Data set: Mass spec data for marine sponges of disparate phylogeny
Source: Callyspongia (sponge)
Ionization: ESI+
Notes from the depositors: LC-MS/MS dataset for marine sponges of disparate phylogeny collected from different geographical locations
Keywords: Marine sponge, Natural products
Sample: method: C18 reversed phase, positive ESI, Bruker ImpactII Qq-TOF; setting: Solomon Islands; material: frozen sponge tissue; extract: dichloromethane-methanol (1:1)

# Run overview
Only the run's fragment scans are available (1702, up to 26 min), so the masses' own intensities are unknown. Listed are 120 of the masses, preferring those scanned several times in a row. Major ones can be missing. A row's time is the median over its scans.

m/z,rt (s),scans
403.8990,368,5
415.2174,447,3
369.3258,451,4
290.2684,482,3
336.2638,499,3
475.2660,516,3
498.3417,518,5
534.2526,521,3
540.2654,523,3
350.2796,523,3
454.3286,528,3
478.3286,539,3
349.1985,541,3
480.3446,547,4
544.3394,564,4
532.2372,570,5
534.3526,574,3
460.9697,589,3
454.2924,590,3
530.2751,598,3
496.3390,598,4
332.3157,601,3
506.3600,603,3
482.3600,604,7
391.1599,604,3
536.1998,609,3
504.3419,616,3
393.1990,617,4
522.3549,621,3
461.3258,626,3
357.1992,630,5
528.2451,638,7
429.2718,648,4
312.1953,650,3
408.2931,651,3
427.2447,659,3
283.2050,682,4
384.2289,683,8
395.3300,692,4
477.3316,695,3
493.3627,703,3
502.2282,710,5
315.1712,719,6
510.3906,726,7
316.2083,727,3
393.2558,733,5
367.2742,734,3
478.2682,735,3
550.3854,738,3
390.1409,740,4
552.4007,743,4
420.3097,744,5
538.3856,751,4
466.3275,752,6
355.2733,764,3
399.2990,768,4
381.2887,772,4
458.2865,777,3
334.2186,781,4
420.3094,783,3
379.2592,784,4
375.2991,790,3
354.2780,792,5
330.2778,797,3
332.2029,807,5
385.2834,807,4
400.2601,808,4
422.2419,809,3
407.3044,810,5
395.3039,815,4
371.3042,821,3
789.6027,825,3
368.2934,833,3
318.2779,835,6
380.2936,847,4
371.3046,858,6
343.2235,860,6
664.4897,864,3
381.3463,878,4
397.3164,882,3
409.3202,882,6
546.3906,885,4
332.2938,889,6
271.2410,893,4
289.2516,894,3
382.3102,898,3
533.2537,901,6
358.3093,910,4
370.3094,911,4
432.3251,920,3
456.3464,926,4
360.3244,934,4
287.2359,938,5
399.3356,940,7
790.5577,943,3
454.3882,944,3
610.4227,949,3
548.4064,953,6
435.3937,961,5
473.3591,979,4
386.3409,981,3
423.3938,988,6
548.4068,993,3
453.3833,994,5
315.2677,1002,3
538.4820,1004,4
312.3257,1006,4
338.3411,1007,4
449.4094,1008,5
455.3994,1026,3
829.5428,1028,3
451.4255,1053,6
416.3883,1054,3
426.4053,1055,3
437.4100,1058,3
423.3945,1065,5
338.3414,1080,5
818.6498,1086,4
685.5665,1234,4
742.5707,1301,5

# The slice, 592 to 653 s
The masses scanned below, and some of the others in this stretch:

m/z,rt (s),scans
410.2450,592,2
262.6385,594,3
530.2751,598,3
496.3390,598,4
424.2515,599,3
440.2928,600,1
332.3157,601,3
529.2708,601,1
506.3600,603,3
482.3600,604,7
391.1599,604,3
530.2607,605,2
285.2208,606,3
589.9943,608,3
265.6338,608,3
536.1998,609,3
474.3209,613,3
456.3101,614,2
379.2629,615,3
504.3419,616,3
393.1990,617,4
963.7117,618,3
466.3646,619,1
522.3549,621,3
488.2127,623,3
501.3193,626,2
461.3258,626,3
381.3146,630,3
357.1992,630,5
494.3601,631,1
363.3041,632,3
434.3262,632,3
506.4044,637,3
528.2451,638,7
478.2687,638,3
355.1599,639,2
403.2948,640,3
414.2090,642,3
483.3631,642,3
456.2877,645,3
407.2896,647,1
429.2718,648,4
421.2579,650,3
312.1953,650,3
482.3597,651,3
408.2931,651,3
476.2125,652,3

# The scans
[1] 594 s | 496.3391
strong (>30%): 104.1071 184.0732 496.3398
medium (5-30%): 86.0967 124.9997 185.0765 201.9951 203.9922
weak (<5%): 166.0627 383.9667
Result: Fragments are those of a lysophosphatidylcholine. Mass fits LPC 16:0, C24H50NO7P, as [M+H]+. Branching and the place of the chain on the backbone are not determined.
Peaks:
496.3398 C24H51NO7P+ precursor
184.0732 C5H15NO4P+
166.0627 C5H13NO3P+
124.9997 C2H6O4P+
104.1071 C5H14NO+
86.0967 C5H12N+

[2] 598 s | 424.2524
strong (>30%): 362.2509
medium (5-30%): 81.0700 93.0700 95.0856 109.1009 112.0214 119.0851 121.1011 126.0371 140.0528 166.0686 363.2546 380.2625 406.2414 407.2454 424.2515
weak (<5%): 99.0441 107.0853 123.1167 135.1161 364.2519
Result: Neutral losses: H2O to 406.2414. Small ions: 121.1011 C9H13+, 119.0851 C9H11+, 109.1009 C8H13+, 95.0856 C7H11+, 93.0700 C7H9+, 81.0700 C6H9+. Candidate ion formulas, none certain: C23H38NO4S+, score 0.33.

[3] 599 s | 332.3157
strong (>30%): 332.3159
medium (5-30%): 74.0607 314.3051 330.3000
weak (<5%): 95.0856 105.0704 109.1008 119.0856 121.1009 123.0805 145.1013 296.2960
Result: Tentative composition C19H42NO3+.
Candidates for C19H41NO3 [M+H]+, with the chance of each:
2-(methylamino)octadecane-1,3,4-triol, CCCCCCCCCCCCCCC(O)C(O)C(CO)NC, p=0.16
not listed, p=0.84
Peaks:
332.3159 C19H42NO3+ precursor
314.3051 C19H40NO2+
296.2960 C19H38NO+
123.0805 C8H11O+
121.1009 C9H13+
119.0856 C9H11+
109.1008 C8H13+
105.0704 C8H9+
95.0856 C7H11+
74.0607 C3H8NO+

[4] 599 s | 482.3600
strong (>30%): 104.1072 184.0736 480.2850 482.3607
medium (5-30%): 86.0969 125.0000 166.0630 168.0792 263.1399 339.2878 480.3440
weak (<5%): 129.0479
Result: Tentatively the lipid LPC O-16:0 (C24H52NO6P, [M+H]+).
Peaks:
482.3607 C24H53NO6P+ precursor
339.2878 C21H39O3+
263.1399 C12H24O4P+
184.0736 C5H15NO4P+
168.0792 C5H15NO3P+
166.0630 C5H13NO3P+
125.0000 C2H6O4P+
104.1072 C5H14NO+
86.0969 C5H12N+

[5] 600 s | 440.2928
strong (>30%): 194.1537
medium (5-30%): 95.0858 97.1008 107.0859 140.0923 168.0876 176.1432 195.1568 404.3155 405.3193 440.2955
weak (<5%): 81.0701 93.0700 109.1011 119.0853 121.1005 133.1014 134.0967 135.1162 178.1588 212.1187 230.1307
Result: Tentative composition C23H42N3O3S+.
Candidates for C23H41N3O3S [M+H]+, with the chance of each:
agelasidine D, CC(=CCCC(=CCS(=O)(=O)CCNC(=N)N)CO)CCC1(C)C(C)=CCCC1C, p=0.29
agelasidine E, C=CC(C)(CCC=C(C)CCC1(C)C(CO)=CCCC1C)S(=O)(=O)CCNC(=N)N, p=0.03
not listed, p=0.68
Peaks:
440.2955 C23H42N3O3S+ precursor
230.1307 C10H20N3OS+
212.1187 C13H14N3+
194.1537 C12H20NO+
178.1588 C12H20N+
176.1432 C12H18N+
135.1162 C10H15+
134.0967 C9H12N+
133.1014 C10H13+
121.1005 C9H13+
119.0853 C9H11+
109.1011 C8H13+
107.0859 C8H11+
97.1008 C7H13+
95.0858 C7H11+
93.0700 C7H9+
81.0701 C6H9+

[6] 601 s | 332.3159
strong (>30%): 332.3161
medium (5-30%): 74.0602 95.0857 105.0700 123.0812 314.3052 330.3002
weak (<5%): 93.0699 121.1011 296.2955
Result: Tentative composition C19H42NO3+.
Candidates for C19H41NO3 [M+H]+, with the chance of each:
2-(methylamino)octadecane-1,3,4-triol, CCCCCCCCCCCCCCC(O)C(O)C(CO)NC, p=0.14
not listed, p=0.86
Peaks:
332.3161 C19H42NO3+ precursor
314.3052 C19H40NO2+
296.2955 C19H38NO+
123.0812 C8H11O+
121.1011 C9H13+
105.0700 C8H9+
95.0857 C7H11+
93.0699 C7H9+
74.0602 C3H8NO+

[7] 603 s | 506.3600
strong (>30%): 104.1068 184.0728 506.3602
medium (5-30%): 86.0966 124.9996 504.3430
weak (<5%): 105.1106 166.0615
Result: Lipid LPC O-18:2 (C26H52NO6P, [M+H]+); chains and positions are not fixed.
Peaks:
506.3602 C26H53NO6P+ precursor
184.0728 C5H15NO4P+
166.0615 C5H13NO3P+
124.9996 C2H6O4P+
104.1068 C5H14NO+
86.0966 C5H12N+

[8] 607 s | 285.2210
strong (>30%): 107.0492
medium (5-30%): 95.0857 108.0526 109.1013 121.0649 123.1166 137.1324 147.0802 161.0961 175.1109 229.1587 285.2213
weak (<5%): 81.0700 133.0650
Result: Ion formula C20H29O+; adduct and structure open.
Peaks:
285.2213 C20H29O+ precursor
229.1587 C16H21O+
175.1109 C12H15O+
161.0961 C11H13O+
147.0802 C10H11O+
137.1324 C10H17+
133.0650 C9H9O+
123.1166 C9H15+
121.0649 C8H9O+
109.1013 C8H13+
107.0492 C7H7O+
95.0857 C7H11+
81.0700 C6H9+

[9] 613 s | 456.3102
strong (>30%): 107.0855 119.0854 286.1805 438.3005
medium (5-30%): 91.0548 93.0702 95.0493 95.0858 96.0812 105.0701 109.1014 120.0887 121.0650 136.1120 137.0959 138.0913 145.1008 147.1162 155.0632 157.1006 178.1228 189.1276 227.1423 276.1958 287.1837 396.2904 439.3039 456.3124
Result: Ion formula C28H42NO4+; adduct and structure open.
Peaks:
456.3124 C28H42NO4+ precursor
438.3005 C28H40NO3+
396.2904 C26H38NO2+
286.1805 C18H24NO2+
276.1958 C17H26NO2+
227.1423 C16H19O+
189.1276 C13H17O+
178.1228 C11H16NO+
157.1006 C12H13+
147.1162 C11H15+
145.1008 C11H13+
138.0913 C8H12NO+
137.0959 C9H13O+
136.1120 C9H14N+
121.0650 C8H9O+
119.0854 C9H11+
109.1014 C8H13+
107.0855 C8H11+
105.0701 C8H9+
96.0812 C6H10N+
95.0858 C7H11+
95.0493 C6H7O+
93.0702 C7H9+
91.0548 C7H7+

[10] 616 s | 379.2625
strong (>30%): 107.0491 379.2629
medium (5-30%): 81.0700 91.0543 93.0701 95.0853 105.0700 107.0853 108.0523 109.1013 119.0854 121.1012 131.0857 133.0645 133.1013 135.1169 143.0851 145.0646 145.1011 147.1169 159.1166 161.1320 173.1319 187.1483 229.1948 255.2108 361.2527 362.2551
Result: Tentative composition C26H35O2+.
Peaks:
379.2629 C26H35O2+ precursor
361.2527 C26H33O+
255.2108 C19H27+
229.1948 C17H25+
187.1483 C14H19+
173.1319 C13H17+
161.1320 C12H17+
159.1166 C12H15+
147.1169 C11H15+
145.1011 C11H13+
145.0646 C10H9O+
143.0851 C11H11+
135.1169 C10H15+
133.1013 C10H13+
133.0645 C9H9O+
131.0857 C10H11+
121.1012 C9H13+
119.0854 C9H11+
109.1013 C8H13+
107.0853 C8H11+
107.0491 C7H7O+
105.0700 C8H9+
95.0853 C7H11+
93.0701 C7H9+
91.0543 C7H7+
81.0700 C6H9+

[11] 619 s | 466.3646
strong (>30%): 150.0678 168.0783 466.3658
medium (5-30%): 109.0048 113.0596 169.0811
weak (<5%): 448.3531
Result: Tentative composition C24H53NO5P+.
Peaks:
466.3658 C24H53NO5P+ precursor
448.3531 C24H51NO4P+
168.0783 C5H15NO3P+
113.0596 C6H9O2+
109.0048 C2H6O3P+

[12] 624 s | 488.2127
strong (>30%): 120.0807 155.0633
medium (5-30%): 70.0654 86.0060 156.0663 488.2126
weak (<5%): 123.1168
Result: Level 3: related to the [M+H]+ ion of a known compound, C#CCCCC(=CCl)CCC(C)C(=O)N=C(C(=O)N1CCCC1c1nccs1)C(C)C, with +C2H2 (+26.0157 Da). That gives C26H34ClN3O2S ([M+H]+). The scaffold is a hypothesis.
Peaks:
488.2126 C26H35ClN3O2S+ precursor
155.0633 C7H11N2S+
86.0060 C3H4NS+
70.0654 C4H8N+

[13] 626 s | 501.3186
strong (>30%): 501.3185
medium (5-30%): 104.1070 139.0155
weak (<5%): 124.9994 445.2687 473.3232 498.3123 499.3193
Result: Neutral losses: CO to 473.3232. Small ions: 104.1070 C5H14NO+. Possible markers: 104.1070 (choline).

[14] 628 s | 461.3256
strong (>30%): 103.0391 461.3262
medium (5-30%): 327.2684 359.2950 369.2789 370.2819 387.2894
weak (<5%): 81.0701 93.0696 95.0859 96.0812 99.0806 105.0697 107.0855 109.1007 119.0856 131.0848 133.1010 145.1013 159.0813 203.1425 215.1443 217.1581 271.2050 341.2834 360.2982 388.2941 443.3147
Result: Level 4: C28H45O5+.
Peaks:
461.3262 C28H45O5+ precursor
443.3147 C28H43O4+
387.2894 C25H39O3+
369.2789 C25H37O2+
359.2950 C24H39O2+
341.2834 C24H37O+
327.2684 C23H35O+
271.2050 C19H27O+
217.1581 C15H21O+
203.1425 C14H19O+
145.1013 C11H13+
133.1010 C10H13+
131.0848 C10H11+
119.0856 C9H11+
109.1007 C8H13+
107.0855 C8H11+
105.0697 C8H9+
103.0391 C4H7O3+
99.0806 C6H11O+
95.0859 C7H11+
93.0696 C7H9+
81.0701 C6H9+

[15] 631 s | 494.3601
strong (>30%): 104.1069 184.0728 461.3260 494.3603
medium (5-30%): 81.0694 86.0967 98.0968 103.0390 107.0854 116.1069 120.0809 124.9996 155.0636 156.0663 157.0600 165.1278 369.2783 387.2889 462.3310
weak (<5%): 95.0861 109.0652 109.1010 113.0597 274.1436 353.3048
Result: Ion C25H53NO6P+, likely [M+H]+ of C25H52NO6P; structure open. Class: Glycerophospholipids.
Peaks:
494.3603 C25H53NO6P+ precursor
353.3048 C22H41O3+
184.0728 C5H15NO4P+
165.1278 C11H17O+
124.9996 C2H6O4P+
120.0809 C8H10N+
116.1069 C6H14NO+
113.0597 C6H9O2+
109.1010 C8H13+
109.0652 C7H9O+
107.0854 C8H11+
104.1069 C5H14NO+
103.0390 C4H7O3+
98.0968 C6H12N+
95.0861 C7H11+
86.0967 C5H12N+
81.0694 C6H9+

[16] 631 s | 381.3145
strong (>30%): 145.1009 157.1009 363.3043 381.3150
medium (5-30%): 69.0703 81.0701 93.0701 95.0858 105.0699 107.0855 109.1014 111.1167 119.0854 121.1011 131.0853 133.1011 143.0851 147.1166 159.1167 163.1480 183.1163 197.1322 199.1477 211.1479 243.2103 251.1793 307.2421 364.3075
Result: Ion formula C27H41O+; adduct and structure open. Class: Steroids and steroid derivatives.
Candidates for C27H44O3 [M+H-2H2O]+, with the chance of each:
CC(CC=CC(C)(C)O)C1CCC2C3CC=C4CC(O)CC(O)C4(C)C3CCC12C, p=0.10
Calcitriol, C=C1C(=CC=C2CCCC3(C)C2CCC3C(C)CCCC(C)(C)O)CC(O)CC1O, p=0.07
not listed, p=0.83
Peaks:
381.3150 C27H41O+ precursor
363.3043 C27H39+
307.2421 C23H31+
251.1793 C19H23+
243.2103 C18H27+
211.1479 C16H19+
199.1477 C15H19+
197.1322 C15H17+
183.1163 C14H15+
163.1480 C12H19+
159.1167 C12H15+
157.1009 C12H13+
147.1166 C11H15+
145.1009 C11H13+
143.0851 C11H11+
133.1011 C10H13+
131.0853 C10H11+
121.1011 C9H13+
119.0854 C9H11+
111.1167 C8H15+
109.1014 C8H13+
107.0855 C8H11+
105.0699 C8H9+
95.0858 C7H11+
93.0701 C7H9+
81.0701 C6H9+
69.0703 C5H9+

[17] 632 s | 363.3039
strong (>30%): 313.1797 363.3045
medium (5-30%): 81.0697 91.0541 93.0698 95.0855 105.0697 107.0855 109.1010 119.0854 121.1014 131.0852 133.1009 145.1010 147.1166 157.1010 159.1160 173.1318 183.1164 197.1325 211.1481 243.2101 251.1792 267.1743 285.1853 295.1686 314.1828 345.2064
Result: Ion formula C27H39+; adduct and structure open. A better scan would help confirm this.
Peaks:
363.3045 C27H39+ precursor
251.1792 C19H23+
243.2101 C18H27+
211.1481 C16H19+
197.1325 C15H17+
183.1164 C14H15+
173.1318 C13H17+
159.1160 C12H15+
157.1010 C12H13+
147.1166 C11H15+
145.1010 C11H13+
133.1009 C10H13+
131.0852 C10H11+
121.1014 C9H13+
119.0854 C9H11+
109.1010 C8H13+
107.0855 C8H11+
105.0697 C8H9+
95.0855 C7H11+
93.0698 C7H9+
91.0541 C7H7+
81.0697 C6H9+

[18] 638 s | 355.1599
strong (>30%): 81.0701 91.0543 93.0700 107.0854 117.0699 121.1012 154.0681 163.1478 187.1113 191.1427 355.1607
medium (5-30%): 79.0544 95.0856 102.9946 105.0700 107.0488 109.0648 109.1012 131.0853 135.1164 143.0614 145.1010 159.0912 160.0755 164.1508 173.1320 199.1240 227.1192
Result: Small ions: 159.0912 C10H11N2+, 145.1010 C11H13+, 135.1164 C10H15+, 131.0853 C10H11+, 121.1012 C9H13+, 117.0699 C9H9+, 109.1012 C8H13+, 107.0854 C8H11+, 105.0700 C8H9+, 95.0856 C7H11+, 93.0700 C7H9+, 91.0543 C7H7+, 81.0701 C6H9+, 79.0544 C6H7+. Possible markers: 91.0543 (benzyl or tropylium).

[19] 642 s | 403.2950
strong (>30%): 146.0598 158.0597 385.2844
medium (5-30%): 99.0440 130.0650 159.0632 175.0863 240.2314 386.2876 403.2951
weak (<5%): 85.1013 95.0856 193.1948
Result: Tentative composition C24H39N2O3+.
Peaks:
403.2951 C24H39N2O3+ precursor
385.2844 C24H37N2O2+
240.2314 C15H30NO+
193.1948 C14H25+
175.0863 C10H11N2O+
158.0597 C10H8NO+
146.0598 C9H8NO+
130.0650 C9H8N+
99.0440 C5H7O2+
95.0856 C7H11+
85.1013 C6H13+

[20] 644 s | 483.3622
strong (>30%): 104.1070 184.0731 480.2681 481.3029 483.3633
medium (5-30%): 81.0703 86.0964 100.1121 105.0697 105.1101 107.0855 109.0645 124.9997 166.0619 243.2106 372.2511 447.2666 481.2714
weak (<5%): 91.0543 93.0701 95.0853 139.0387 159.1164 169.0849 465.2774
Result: Likely the lipid LPC O-16:0 (C24H52NO6P, [M+H]+). What was isolated is the M+1 isotope of that ion.

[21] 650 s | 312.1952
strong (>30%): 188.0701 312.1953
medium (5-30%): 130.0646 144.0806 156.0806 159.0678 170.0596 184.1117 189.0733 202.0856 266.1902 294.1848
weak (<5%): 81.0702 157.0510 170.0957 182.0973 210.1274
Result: Ion C20H26NO2+, likely [M+H]+ of C20H25NO2; structure open.
Peaks:
312.1953 C20H26NO2+ precursor
294.1848 C20H24NO+
266.1902 C19H24N+
210.1274 C15H16N+
202.0856 C12H12NO2+
188.0701 C11H10NO2+
184.1117 C13H14N+
182.0973 C13H12N+
170.0957 C12H12N+
170.0596 C11H8NO+
156.0806 C11H10N+
144.0806 C10H10N+
130.0646 C9H8N+
81.0702 C6H9+

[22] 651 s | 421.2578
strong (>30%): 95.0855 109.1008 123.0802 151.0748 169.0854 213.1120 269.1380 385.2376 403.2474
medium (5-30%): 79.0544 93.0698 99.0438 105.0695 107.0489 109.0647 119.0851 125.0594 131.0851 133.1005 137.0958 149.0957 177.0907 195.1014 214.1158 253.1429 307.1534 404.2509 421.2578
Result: Ion formula C24H37O6+; adduct and structure open.
Peaks:
421.2578 C24H37O6+ precursor
403.2474 C24H35O5+
385.2376 C24H33O4+
307.1534 C17H23O5+
269.1380 C14H21O5+
253.1429 C14H21O4+
213.1120 C11H17O4+
195.1014 C11H15O3+
177.0907 C11H13O2+
169.0854 C9H13O3+
151.0748 C9H11O2+
149.0957 C10H13O+
137.0958 C9H13O+
133.1005 C10H13+
131.0851 C10H11+
125.0594 C7H9O2+
123.0802 C8H11O+
119.0851 C9H11+
109.1008 C8H13+
109.0647 C7H9O+
107.0489 C7H7O+
105.0695 C8H9+
99.0438 C5H7O2+
95.0855 C7H11+
93.0698 C7H9+
79.0544 C6H7+

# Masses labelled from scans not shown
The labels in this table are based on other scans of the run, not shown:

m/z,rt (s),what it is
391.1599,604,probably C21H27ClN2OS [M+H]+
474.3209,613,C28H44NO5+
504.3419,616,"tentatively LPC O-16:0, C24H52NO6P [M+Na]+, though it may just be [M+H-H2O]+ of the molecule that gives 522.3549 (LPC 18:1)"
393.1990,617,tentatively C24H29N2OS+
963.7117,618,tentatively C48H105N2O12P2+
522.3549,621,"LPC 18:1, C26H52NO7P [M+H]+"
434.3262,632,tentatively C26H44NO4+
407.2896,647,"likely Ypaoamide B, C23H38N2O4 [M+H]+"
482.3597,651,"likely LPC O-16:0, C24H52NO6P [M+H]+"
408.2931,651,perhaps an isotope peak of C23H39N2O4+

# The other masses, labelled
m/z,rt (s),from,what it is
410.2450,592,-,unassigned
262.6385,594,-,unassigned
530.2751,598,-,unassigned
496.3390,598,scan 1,"LPC 16:0, C24H50NO7P [M+H]+"
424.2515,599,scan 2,unassigned
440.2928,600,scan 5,tentatively C23H42N3O3S+
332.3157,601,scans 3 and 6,tentatively C19H42NO3+
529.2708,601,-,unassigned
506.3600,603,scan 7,"LPC O-18:2, C26H52NO6P [M+H]+"
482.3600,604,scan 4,"tentatively LPC O-16:0, C24H52NO6P [M+H]+"
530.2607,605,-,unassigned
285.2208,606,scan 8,C20H29O+
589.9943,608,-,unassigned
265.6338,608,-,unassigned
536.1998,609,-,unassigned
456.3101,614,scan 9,C28H42NO4+
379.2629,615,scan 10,tentatively C26H35O2+
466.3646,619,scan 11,tentatively C24H53NO5P+
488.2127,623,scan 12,probably C26H34ClN3O2S [M+H]+
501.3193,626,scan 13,unassigned
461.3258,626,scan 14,C28H45O5+
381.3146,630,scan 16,C27H41O+
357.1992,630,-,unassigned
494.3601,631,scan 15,probably C25H52NO6P [M+H]+
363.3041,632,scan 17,probably C27H39+
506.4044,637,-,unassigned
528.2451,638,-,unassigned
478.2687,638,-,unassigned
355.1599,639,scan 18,unassigned
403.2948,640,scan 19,tentatively C24H39N2O3+
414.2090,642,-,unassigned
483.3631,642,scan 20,perhaps an isotope peak of C24H53NO6P+
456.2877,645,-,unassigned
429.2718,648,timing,probably [M+Na]+ of the molecule that gives 407.2896 (likely Ypaoamide B)
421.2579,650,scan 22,C24H37O6+
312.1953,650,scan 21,probably C20H25NO2 [M+H]+
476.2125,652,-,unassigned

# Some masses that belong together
- At 647 s, 2 masses probably come from one molecule, likely Ypaoamide B (C23H38N2O4): 407.2896 [M+H]+ and 429.2718 [M+Na]+.